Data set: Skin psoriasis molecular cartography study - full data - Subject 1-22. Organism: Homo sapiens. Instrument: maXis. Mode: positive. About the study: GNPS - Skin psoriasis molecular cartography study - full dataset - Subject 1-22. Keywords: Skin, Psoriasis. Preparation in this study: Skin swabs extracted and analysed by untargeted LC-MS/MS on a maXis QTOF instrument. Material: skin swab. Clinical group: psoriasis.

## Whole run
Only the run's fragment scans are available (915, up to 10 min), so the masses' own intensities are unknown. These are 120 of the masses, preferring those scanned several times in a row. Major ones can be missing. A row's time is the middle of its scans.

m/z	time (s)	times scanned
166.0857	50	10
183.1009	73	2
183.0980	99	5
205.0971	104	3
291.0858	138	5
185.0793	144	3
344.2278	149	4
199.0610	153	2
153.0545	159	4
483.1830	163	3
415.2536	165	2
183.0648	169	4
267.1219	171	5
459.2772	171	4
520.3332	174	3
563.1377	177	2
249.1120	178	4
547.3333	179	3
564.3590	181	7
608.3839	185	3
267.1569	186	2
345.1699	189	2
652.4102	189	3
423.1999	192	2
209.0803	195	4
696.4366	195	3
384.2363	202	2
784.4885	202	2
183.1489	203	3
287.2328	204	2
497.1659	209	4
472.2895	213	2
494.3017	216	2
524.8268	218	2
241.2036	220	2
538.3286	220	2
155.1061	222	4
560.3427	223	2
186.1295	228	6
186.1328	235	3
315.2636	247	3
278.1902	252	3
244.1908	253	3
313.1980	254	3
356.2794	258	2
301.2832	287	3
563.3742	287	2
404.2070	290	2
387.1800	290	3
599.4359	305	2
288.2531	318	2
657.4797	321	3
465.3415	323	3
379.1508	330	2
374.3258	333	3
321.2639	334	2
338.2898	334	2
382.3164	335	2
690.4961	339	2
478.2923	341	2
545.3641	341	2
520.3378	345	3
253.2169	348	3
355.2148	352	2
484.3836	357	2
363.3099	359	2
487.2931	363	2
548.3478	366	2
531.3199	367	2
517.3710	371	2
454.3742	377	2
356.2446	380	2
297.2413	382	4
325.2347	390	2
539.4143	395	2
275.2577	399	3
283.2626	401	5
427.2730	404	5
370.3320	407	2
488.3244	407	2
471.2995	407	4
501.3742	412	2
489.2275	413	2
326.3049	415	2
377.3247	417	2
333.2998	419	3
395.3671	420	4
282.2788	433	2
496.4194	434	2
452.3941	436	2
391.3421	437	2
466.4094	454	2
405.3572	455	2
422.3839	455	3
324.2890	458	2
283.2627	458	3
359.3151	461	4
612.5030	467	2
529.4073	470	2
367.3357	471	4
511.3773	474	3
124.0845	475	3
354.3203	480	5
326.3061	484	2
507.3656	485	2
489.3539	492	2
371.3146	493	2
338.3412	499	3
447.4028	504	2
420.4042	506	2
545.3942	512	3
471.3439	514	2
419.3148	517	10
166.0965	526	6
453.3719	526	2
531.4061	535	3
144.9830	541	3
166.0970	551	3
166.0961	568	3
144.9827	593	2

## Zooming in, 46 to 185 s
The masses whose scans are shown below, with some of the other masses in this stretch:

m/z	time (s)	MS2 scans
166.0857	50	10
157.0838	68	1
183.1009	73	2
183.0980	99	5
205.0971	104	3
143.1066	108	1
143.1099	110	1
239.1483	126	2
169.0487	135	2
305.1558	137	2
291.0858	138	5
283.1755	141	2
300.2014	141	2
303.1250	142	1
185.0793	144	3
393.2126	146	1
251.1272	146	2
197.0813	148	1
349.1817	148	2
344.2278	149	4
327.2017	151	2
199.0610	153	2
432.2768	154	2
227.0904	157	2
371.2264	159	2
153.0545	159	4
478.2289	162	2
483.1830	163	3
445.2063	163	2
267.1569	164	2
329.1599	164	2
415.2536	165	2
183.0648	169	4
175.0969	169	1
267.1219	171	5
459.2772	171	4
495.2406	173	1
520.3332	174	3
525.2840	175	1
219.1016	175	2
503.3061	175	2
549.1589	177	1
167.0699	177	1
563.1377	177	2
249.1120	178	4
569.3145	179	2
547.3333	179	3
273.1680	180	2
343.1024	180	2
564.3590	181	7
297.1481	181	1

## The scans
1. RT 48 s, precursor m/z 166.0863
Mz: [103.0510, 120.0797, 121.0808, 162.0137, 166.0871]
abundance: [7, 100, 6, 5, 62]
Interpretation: Likely formula C9H11NO2 ([M+H]+, ion C9H12NO2+). Estimated probability 0.98.
Candidates for C9H11NO2 [M+H]+, with the chance of each: Phenylalanine, NC(Cc1ccccc1)C(=O)O, p=30% | Atrolactamide, CC(O)(C(N)=O)c1ccccc1, p=5% | something else, p=65%
Annotated peaks: 120.0797 = C8H10N+ (loss of CH2O2) | 166.0871 = precursor

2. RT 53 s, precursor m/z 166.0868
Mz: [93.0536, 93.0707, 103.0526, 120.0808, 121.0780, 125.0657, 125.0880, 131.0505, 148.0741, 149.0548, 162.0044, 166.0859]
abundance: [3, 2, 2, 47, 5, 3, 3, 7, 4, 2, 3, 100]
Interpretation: Likely formula C9H11NO2 ([M+H]+, ion C9H12NO2+). Estimated probability 1.00.
Annotated peaks: 93.0707 = C7H9+ (loss of C2H3NO2) | 120.0808 = C8H10N+ (loss of CH2O2) | 166.0859 = precursor

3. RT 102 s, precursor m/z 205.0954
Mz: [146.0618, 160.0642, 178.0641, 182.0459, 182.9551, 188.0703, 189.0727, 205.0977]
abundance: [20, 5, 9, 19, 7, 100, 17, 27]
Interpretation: [M+H]+ of C11H12N2O2: Tryptophan, NC(Cc1c[nH]c2ccccc12)C(=O)O. Estimated probability 0.94.
Candidates for C11H12N2O2 [M+H]+, with the chance of each: Tryptophan, NC(Cc1c[nH]c2ccccc12)C(=O)O, p=94% | something else, p=6%
Annotated peaks: 188.0703 = C11H10NO2+ (loss of NH3) | 205.0977 = precursor

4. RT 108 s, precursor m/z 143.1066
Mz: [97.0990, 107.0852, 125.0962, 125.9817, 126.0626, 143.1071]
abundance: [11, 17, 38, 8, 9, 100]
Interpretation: Likely formula C8H14O2 ([M+H]+, ion C8H15O2+). Estimated probability 0.95.
Candidates for C8H14O2 [M+H]+, with the chance of each: CCCC1CCCC(=O)O1, p=34% | 5,5-dimethyloxepan-2-one, CC1(C)CCOC(=O)CC1, p=6% | 4-butyloxolan-2-one, CCCCC1COC(=O)C1, p=5% | gamma-Octanolactone, CCCCC1CCC(=O)O1, p=4% | something else, p=51%
Annotated peaks: 107.0852 = C8H11+ (loss of 2 H2O) | 125.0962 = C8H13O+ (loss of H2O) | 143.1071 = precursor

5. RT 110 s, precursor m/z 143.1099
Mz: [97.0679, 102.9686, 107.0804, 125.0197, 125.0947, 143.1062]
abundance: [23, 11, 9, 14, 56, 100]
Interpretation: Precursor loses C2H6O to 97.0679.

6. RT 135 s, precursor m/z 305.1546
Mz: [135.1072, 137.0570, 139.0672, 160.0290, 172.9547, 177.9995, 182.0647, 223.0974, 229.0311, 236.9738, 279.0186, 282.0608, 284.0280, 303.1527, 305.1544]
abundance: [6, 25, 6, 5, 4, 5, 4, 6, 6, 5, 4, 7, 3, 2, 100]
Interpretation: Best ion formula, uncertain: C12H26NaO7+. This ion alone may not settle the call.

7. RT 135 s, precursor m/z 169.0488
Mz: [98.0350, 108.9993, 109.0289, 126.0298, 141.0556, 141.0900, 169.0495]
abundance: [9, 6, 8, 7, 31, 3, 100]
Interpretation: Likely formula C8H8O4 ([M+H]+, ion C8H9O4+). Estimated probability 0.80.
Annotated peaks: 109.0289 = C6H5O2+ (loss of C2H4O2) | 126.0298 = C6H6O3+• | 141.0556 = C7H9O3+ (loss of CO) | 169.0495 = precursor

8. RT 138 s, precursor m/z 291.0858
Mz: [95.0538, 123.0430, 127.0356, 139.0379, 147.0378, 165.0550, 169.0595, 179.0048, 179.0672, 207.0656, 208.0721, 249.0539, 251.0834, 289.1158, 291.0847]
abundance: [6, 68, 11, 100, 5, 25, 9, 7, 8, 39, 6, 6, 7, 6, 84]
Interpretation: Tentative: epicatechin (C15H14O6, [M+H]+), Oc1cc(O)c2c(c1)OC(c1ccc(O)c(O)c1)C(O)C2, or a close isomer. The spectrum does not separate it from 3`,4,4`,5,7-Pentahydroxyflavan (Oc1cc(O)c2c(c1)OC(c1ccc(O)c(O)c1)CC2O).
Annotated peaks: 123.0430 = C7H7O2+ | 139.0379 = C7H7O3+ | 165.0550 = C9H9O3+ | 207.0656 = C11H11O4+ (loss of C4H4O2) | 291.0847 = precursor

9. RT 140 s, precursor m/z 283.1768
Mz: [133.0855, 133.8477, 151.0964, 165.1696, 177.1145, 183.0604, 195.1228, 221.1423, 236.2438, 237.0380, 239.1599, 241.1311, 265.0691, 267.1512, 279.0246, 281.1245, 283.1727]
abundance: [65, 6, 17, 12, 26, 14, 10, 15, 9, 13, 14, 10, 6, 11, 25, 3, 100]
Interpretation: The ion is C12H27O7+. A better scan would help confirm this.

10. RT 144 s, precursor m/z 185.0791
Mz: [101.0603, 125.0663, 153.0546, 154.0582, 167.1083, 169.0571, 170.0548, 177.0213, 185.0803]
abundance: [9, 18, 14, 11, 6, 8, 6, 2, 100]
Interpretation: Best ion formula, uncertain: C9H13O4+. A better scan would help confirm this.

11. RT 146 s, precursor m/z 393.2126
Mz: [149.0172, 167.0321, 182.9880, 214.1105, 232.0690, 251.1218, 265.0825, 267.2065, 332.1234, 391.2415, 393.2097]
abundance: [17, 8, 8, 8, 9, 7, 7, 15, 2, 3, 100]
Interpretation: Best ion formula, uncertain: C16H34NaO9+. This ion alone may not settle the call.

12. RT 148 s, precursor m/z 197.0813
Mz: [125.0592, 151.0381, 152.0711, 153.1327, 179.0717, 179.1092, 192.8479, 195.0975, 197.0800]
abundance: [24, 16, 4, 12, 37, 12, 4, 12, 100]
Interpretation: Likely formula C10H12O4 ([M+H]+, ion C10H13O4+).

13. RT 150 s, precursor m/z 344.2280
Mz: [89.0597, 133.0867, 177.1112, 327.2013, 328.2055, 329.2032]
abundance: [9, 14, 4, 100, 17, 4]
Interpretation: [M+NH4]+ of C14H30O8: heptaethylene glycol, OCCOCCOCCOCCOCCOCCOCCO. Estimated probability 0.96.
Candidates for C14H30O8 [M+NH4]+, with the chance of each: heptaethylene glycol, OCCOCCOCCOCCOCCOCCOCCO, p=96% | something else, p=4%
Annotated peaks: 89.0597 = C4H9O2+ | 133.0867 = C6H13O3+ | 177.1112 = C8H17O4+ | 327.2013 = C14H31O8+ (loss of NH3)

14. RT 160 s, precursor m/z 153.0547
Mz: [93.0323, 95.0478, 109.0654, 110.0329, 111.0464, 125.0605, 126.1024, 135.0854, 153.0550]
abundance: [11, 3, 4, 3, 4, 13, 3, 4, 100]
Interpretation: [M+H]+ of C8H8O3: Vanillin, COc1cc(C=O)ccc1O. Estimated probability 0.93. Likely class: Phenols.
Candidates for C8H8O3 [M+H]+, with the chance of each: Vanillin, COc1cc(C=O)ccc1O, p=93% | something else, p=7%
Annotated peaks: 93.0323 = C6H5O+ (loss of C2H4O2) | 95.0478 = C6H7O+ (loss of C2H2O2) | 109.0654 = C7H9O+ (loss of CO2) | 125.0605 = C7H9O2+ (loss of CO) | 153.0550 = precursor

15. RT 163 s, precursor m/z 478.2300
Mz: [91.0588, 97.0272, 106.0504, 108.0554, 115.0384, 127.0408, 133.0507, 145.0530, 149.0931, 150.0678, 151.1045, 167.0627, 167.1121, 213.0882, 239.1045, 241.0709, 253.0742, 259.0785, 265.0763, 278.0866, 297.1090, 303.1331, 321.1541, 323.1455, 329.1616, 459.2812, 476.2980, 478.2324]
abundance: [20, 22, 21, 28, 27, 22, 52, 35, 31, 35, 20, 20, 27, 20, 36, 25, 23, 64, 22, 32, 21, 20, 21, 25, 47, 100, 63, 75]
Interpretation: The ion is C21H36NO11+. A better scan would help confirm this.

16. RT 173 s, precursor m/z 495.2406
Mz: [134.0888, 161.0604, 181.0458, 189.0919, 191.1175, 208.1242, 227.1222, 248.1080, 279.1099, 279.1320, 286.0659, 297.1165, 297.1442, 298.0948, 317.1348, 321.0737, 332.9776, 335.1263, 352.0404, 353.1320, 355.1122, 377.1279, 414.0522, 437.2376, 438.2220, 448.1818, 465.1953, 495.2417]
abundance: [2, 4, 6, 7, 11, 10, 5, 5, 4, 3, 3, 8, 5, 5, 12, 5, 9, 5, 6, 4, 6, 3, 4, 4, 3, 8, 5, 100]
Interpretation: Best ion formula, uncertain: C25H36NO9+. The selected precursor is its M+1 isotope peak.

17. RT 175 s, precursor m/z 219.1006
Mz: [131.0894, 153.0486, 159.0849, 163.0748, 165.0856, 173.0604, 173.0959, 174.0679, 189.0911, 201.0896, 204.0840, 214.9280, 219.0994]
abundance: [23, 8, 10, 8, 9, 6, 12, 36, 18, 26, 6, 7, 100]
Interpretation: The ion is C13H15O3+. Estimated probability 0.98.
Candidates for C13H16O4 [M+H-H2O]+, with the chance of each: CC(=O)c1ccc2c(c1)C(O)C(C(C)(C)O)O2, p=25% | something else, p=75%
Annotated peaks: 163.0748 = C10H11O2+ (loss of C3H4O) | 173.0604 = C11H9O2+ (loss of C2H6O) | 173.0959 = C12H13O+ (loss of CH2O2) | 174.0679 = C11H10O2+• | 189.0911 = C12H13O2+ (loss of CH2O) | 201.0896 = C13H13O2+ (loss of H2O) | 219.0994 = precursor

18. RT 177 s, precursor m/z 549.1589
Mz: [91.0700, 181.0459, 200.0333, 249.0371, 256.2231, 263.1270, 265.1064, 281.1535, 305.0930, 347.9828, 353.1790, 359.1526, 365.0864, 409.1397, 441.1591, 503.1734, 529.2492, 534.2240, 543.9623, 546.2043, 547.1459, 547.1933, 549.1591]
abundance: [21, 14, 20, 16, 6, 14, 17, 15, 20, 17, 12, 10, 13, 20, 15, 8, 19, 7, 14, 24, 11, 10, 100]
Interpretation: Best ion formula, uncertain: C24H30NaO13+. This ion alone may not settle the call.

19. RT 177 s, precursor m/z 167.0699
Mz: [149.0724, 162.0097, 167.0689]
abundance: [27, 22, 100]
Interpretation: Best ion formula, uncertain: C9H11O3+. This ion alone may not settle the call.

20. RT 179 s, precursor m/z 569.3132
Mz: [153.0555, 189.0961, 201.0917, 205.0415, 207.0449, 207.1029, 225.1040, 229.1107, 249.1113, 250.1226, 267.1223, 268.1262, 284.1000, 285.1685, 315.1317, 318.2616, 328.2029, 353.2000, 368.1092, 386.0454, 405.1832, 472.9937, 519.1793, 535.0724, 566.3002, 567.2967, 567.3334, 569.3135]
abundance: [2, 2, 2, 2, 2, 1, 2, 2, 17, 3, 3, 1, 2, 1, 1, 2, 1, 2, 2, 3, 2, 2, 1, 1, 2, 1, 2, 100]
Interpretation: [M+Na]+ of C24H50O13; best candidate, uncertain: dodecaethylene glycol, OCCOCCOCCOCCOCCOCCOCCOCCOCCOCCOCCOCCO. This ion alone may not settle the call. Estimated probability 0.69.
Annotated peaks: 153.0555 = C8H9O3+ | 201.0917 = C13H13O2+ | 207.1029 = C12H15O3+ | 267.1223 = C14H19O5+ | 569.3135 = precursor

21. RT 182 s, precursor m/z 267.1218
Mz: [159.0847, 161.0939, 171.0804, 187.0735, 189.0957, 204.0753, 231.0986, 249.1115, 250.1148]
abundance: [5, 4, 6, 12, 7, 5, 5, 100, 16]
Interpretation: Best ion formula, uncertain: C14H19O5+. A better scan would help confirm this. Estimated probability 0.77.
Annotated peaks: 171.0804 = C12H11O+ | 249.1115 = C14H17O4+ (loss of H2O)

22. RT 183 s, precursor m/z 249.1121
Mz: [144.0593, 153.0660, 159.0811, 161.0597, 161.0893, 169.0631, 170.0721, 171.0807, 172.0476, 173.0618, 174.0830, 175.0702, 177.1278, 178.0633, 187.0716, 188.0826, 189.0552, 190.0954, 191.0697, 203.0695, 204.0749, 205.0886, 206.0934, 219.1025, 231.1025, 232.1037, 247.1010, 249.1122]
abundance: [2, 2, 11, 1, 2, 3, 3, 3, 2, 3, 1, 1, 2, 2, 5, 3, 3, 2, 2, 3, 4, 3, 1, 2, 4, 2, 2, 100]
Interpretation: The ion is C14H17O4+. Estimated probability 0.99.
Annotated peaks: 159.0811 = C11H11O+ (loss of C3H6O3) | 161.0597 = C10H9O2+ (loss of C4H8O2) | 170.0721 = C12H10O+• | 171.0807 = C12H11O+ (loss of C2H6O3) | 177.1278 = C12H17O+ (loss of C2O3) | 178.0633 = C10H10O3+• | 188.0826 = C12H12O2+• | 189.0552 = C11H9O3+ (loss of C3H8O) | 191.0697 = C11H11O3+ (loss of C3H6O) | 203.0695 = C12H11O3+ (loss of C2H6O) | 219.1025 = C13H15O3+ (loss of CH2O) | 231.1025 = C14H15O3+ (loss of H2O) | 249.1122 = precursor

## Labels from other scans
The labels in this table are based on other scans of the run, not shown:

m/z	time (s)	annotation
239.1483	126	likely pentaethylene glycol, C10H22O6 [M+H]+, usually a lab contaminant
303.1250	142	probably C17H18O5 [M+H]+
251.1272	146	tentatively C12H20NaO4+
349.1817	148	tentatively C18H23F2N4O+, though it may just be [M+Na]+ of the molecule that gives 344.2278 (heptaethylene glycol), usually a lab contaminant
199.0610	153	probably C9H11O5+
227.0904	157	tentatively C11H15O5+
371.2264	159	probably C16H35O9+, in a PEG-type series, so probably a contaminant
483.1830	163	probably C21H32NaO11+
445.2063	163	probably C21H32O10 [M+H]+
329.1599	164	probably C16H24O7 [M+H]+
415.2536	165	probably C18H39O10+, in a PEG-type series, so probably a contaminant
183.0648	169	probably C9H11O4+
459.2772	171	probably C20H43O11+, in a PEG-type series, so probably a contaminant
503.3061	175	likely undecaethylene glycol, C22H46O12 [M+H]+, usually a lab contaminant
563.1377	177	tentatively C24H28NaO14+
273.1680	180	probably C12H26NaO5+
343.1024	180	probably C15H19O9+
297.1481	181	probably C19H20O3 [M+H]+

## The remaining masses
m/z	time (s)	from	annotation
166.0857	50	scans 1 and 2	probably C9H11NO2 [M+H]+
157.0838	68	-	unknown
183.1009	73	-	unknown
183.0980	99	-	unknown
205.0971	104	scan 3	Tryptophan, C11H12N2O2 [M+H]+
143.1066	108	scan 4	probably C8H14O2 [M+H]+
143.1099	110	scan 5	unknown
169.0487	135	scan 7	probably C8H8O4 [M+H]+
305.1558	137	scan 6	tentatively C12H26NaO7+
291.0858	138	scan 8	tentatively epicatechin or an isomer, C15H14O6 [M+H]+
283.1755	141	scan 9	probably C12H27O7+, in a PEG-type series, so probably a contaminant
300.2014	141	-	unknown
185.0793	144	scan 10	tentatively C9H13O4+
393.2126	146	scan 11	tentatively C16H34NaO9+
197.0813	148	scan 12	probably C10H12O4 [M+H]+
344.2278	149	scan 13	heptaethylene glycol, C14H30O8 [M+NH4]+, usually a lab contaminant
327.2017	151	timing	probably [M+H]+ of the molecule that gives 344.2278 (heptaethylene glycol), usually a lab contaminant
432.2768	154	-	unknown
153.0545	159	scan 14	Vanillin, C8H8O3 [M+H]+
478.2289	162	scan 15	probably C21H36NO11+
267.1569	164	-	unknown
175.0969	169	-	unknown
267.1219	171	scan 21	tentatively C14H19O5+
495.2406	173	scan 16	perhaps an isotope peak of C25H36NO9+
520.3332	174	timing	probably [M+NH4]+ of the molecule that gives 503.3061 (likely undecaethylene glycol), usually a lab contaminant
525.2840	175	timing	probably [M+Na]+ of the molecule that gives 503.3061 (likely undecaethylene glycol), usually a lab contaminant
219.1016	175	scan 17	C13H15O3+
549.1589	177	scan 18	tentatively C24H30NaO13+
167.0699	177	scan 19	tentatively C9H11O3+
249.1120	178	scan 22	C14H17O4+
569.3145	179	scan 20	tentatively dodecaethylene glycol, C24H50O13 [M+Na]+, usually a lab contaminant
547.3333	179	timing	probably [M+H]+ of the molecule that gives 569.3145 (tentatively dodecaethylene glycol), usually a lab contaminant
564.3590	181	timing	probably [M+NH4]+ of the molecule that gives 569.3145 (tentatively dodecaethylene glycol), usually a lab contaminant

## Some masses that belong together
- At 149 s, 2 masses probably come from one molecule, heptaethylene glycol (C14H30O8), usually a lab contaminant: 344.2278 [M+NH4]+ and 327.2017 [M+H]+.
- At 175 s, 3 masses probably come from one molecule, likely undecaethylene glycol (C22H46O12), usually a lab contaminant: 503.3061 [M+H]+, 525.2840 [M+Na]+ and 520.3332 [M+NH4]+.
- At 179 s, 3 masses probably come from one molecule, tentatively dodecaethylene glycol (C24H50O13), usually a lab contaminant: 569.3145 [M+Na]+, 547.3333 [M+H]+ and 564.3590 [M+NH4]+.